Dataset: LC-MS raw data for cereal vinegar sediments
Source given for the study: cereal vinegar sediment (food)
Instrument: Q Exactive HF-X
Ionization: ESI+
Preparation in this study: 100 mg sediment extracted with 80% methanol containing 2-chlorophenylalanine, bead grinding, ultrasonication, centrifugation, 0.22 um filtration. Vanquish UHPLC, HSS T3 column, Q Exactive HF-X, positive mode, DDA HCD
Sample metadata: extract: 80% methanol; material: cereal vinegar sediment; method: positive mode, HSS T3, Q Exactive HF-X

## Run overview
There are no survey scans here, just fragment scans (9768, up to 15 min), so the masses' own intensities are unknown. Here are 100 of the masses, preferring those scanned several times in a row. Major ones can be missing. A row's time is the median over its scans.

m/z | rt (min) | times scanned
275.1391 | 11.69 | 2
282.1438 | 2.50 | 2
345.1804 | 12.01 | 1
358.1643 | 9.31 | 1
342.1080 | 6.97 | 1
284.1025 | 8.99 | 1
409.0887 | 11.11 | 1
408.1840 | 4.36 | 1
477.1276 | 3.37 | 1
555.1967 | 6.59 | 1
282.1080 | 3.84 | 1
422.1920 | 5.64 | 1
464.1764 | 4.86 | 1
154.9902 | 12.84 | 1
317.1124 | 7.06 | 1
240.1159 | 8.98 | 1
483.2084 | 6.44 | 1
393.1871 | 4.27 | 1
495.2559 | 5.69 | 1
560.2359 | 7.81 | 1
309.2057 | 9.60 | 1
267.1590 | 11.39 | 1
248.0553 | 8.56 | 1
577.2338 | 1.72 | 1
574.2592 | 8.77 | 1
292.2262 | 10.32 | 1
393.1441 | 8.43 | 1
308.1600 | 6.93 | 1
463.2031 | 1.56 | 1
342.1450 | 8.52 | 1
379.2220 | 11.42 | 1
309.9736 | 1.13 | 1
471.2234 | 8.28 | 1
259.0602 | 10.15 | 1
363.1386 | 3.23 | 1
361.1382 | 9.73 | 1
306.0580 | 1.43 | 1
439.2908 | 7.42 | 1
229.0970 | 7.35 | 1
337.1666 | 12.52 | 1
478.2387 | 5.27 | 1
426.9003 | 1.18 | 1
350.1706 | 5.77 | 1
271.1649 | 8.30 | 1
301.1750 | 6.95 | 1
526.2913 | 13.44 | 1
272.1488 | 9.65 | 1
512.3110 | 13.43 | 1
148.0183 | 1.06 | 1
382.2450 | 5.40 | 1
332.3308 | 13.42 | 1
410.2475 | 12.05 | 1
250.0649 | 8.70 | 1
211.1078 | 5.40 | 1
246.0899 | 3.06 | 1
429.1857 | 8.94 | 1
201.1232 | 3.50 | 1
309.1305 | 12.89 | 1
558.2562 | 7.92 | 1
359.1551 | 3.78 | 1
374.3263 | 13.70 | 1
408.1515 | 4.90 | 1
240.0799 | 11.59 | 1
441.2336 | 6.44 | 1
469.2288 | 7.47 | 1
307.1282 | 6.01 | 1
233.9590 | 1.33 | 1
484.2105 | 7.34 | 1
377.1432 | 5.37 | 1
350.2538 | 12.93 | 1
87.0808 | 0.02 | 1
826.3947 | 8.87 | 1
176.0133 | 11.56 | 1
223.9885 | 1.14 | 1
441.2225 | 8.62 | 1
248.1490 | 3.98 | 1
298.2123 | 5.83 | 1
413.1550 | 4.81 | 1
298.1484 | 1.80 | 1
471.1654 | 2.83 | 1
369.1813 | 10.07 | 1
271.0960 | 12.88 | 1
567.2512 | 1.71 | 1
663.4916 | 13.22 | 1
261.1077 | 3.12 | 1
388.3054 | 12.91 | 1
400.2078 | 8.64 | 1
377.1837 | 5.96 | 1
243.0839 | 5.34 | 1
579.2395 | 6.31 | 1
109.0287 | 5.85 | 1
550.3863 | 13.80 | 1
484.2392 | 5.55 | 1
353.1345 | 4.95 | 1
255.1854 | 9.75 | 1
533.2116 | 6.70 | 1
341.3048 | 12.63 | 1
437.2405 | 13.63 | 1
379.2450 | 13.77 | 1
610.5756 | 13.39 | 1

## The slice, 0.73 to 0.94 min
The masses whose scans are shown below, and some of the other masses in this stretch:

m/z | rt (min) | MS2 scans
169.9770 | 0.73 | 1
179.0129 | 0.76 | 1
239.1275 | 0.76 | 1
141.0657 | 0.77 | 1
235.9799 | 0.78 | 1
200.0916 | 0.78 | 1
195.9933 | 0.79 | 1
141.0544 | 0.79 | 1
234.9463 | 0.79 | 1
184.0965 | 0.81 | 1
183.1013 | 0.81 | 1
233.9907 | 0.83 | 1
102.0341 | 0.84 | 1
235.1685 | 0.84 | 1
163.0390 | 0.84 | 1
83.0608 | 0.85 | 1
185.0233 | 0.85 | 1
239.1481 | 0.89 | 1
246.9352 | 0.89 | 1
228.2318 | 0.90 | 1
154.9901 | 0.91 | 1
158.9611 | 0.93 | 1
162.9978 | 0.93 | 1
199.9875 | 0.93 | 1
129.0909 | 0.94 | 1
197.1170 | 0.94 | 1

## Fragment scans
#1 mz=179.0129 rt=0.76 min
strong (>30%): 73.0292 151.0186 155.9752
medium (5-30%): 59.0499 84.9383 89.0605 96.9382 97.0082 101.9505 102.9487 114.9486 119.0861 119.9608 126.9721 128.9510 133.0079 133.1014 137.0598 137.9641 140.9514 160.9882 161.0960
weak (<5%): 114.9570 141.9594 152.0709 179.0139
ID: Precursor loses CO to 151.0186, CH2O2 to 133.0079. Small ions: 73.0292 C3H5O2+, 59.0499 C3H7O+.

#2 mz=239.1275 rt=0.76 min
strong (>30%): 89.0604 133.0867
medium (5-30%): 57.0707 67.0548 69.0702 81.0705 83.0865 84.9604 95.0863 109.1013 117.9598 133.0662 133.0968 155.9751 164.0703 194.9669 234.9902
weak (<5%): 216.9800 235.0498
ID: Ion formula probably C13H19O4+. The call may need more than this one scan. Estimated probability 0.70.
Peak formulas, by exact mass:
  133.0867 = C6H13O3+
  133.0662 = C9H9O+
  109.1013 = C8H13+
  95.0863 = C7H11+
  89.0604 = C4H9O2+
  83.0865 = C6H11+
  81.0705 = C6H9+
  69.0702 = C5H9+
  67.0548 = C5H7+
  57.0707 = C4H9+

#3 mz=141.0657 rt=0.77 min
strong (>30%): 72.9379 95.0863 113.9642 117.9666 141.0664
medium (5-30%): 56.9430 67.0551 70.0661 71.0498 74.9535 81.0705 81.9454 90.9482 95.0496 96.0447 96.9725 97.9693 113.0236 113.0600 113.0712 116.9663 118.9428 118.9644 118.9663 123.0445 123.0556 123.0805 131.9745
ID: Ion formula probably C6H9N2O2+. Much of the strong signal is not assigned to this ion.

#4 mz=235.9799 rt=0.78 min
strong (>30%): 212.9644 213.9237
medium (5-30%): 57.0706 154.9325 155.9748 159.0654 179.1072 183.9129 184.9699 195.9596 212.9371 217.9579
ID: Likely inorganic or metal-containing ion. Estimated probability 0.65.

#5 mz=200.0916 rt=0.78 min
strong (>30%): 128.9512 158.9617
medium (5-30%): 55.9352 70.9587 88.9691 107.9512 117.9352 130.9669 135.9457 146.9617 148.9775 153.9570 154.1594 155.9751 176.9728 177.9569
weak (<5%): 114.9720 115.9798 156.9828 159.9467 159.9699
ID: Likely inorganic or metal-containing ion. Estimated probability 0.80.

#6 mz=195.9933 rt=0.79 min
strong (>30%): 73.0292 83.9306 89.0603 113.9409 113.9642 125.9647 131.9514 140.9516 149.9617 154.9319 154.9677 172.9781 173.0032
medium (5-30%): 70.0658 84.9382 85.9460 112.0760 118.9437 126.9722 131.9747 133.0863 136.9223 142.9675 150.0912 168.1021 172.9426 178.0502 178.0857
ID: Likely inorganic or metal-containing ion. Estimated probability 0.65.

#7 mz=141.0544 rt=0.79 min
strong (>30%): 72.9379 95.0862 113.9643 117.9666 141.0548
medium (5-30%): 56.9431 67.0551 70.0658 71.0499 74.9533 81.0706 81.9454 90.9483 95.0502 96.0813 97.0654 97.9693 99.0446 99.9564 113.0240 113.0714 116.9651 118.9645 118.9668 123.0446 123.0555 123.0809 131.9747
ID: Ion formula C7H9O3+; adduct and structure open. This scan alone may not settle the call. Much of the strong signal is not assigned to this ion.

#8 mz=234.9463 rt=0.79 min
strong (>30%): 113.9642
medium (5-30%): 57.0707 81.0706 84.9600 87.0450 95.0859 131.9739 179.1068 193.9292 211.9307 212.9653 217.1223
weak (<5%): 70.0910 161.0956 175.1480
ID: No confident match or formula.

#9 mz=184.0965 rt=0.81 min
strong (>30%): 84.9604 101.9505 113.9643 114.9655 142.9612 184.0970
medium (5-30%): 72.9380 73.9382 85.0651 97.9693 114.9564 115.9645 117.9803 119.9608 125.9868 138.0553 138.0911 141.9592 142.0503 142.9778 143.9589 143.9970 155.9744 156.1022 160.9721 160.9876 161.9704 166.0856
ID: Ion formula probably C9H14NO3+. Much of the strong signal is not assigned to this ion.

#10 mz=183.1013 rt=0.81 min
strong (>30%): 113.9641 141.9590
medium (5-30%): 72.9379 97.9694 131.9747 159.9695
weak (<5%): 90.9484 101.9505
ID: Likely inorganic or metal-containing ion. Estimated probability 0.80.

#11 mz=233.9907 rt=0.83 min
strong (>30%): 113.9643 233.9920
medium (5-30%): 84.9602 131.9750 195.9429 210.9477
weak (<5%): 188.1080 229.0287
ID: Likely inorganic or metal-containing ion. Estimated probability 0.65.

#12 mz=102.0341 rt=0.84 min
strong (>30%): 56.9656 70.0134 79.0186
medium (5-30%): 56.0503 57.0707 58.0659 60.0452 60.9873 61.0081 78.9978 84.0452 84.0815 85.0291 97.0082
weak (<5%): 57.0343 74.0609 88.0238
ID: No annotation.

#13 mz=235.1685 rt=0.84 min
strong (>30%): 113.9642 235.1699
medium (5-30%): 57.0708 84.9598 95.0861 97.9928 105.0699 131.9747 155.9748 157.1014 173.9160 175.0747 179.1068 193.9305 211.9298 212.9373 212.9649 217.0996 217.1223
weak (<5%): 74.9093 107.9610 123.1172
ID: Ion formula probably C15H23O2+. The call may need more than this one scan.

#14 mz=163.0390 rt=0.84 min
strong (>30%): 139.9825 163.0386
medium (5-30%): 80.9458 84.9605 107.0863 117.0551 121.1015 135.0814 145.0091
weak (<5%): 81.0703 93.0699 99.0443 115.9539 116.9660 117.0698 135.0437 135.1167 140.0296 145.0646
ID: Ion formula probably C9H7O3+.

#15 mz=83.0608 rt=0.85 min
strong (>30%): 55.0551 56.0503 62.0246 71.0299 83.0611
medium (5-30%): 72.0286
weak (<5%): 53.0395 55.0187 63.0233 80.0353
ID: Precursor loses HCN to 56.0503.

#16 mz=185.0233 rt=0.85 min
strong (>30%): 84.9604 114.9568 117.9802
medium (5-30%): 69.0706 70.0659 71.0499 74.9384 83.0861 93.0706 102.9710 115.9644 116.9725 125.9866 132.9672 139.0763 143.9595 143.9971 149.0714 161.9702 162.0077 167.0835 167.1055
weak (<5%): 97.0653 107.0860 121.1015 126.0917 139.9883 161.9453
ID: Likely inorganic or metal-containing ion. Estimated probability 0.80.

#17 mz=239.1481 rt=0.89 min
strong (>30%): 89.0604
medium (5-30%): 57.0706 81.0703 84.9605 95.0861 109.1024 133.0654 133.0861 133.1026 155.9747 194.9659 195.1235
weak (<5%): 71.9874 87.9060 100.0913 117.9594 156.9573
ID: Ion formula probably C10H23O6+. This scan alone may not settle the call. Estimated probability 0.71.
Chance of each structure for C10H22O6 [M+H]+:
  pentaethylene glycol, OCCOCCOCCOCCOCCO, p=0.27
  something else, p=0.73
Peak formulas, by exact mass:
  195.1235 = C8H19O5+ loss of C2H4O
  133.0861 = C6H13O3+
  109.1024 = C8H13+
  95.0861 = C7H11+
  89.0604 = C4H9O2+
  81.0703 = C6H9+
  57.0706 = C4H9+

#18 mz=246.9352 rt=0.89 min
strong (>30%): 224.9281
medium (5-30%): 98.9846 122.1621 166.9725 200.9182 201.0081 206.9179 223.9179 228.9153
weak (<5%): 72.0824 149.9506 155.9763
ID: Likely inorganic or metal-containing ion. Estimated probability 0.65.

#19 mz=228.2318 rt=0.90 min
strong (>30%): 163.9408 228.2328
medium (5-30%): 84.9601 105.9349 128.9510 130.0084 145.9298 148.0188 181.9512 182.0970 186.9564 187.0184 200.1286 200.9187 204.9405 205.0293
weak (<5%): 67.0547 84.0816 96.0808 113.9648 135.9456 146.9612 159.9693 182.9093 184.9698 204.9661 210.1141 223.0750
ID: Ion formula probably C14H30NO+. The call may need more than this one scan. Much of the strong signal is not assigned to this ion.

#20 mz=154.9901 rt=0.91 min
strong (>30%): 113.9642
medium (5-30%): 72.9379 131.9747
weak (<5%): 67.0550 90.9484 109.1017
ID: Likely inorganic or metal-containing ion. Estimated probability 0.80.

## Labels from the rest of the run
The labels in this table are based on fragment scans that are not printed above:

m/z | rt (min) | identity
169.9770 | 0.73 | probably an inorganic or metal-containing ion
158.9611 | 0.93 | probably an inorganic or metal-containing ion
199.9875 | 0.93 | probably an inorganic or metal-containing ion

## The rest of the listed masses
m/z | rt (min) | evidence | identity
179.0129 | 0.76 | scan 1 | unlabelled
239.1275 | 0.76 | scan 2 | tentatively C13H19O4+
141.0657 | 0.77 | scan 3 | tentatively C6H9N2O2+ (the spectrum may be mixed)
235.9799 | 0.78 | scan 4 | probably an inorganic or metal-containing ion
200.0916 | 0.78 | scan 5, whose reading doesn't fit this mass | unlabelled
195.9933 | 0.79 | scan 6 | probably an inorganic or metal-containing ion
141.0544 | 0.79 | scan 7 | probably C7H9O3+ (the spectrum may be mixed)
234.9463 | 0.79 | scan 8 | unlabelled
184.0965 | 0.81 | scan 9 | tentatively C9H14NO3+ (the spectrum may be mixed)
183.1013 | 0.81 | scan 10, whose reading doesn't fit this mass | unlabelled
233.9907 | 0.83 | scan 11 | probably an inorganic or metal-containing ion
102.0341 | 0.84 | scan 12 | unlabelled
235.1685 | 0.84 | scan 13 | tentatively C15H23O2+
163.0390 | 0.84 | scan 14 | tentatively C9H7O3+
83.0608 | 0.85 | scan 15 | unlabelled
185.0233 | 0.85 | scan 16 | probably an inorganic or metal-containing ion
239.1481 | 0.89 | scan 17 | tentatively C10H23O6+
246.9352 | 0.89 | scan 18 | probably an inorganic or metal-containing ion
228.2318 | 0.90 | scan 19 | tentatively C14H30NO+ (the spectrum may be mixed)
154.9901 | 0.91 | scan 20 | probably an inorganic or metal-containing ion
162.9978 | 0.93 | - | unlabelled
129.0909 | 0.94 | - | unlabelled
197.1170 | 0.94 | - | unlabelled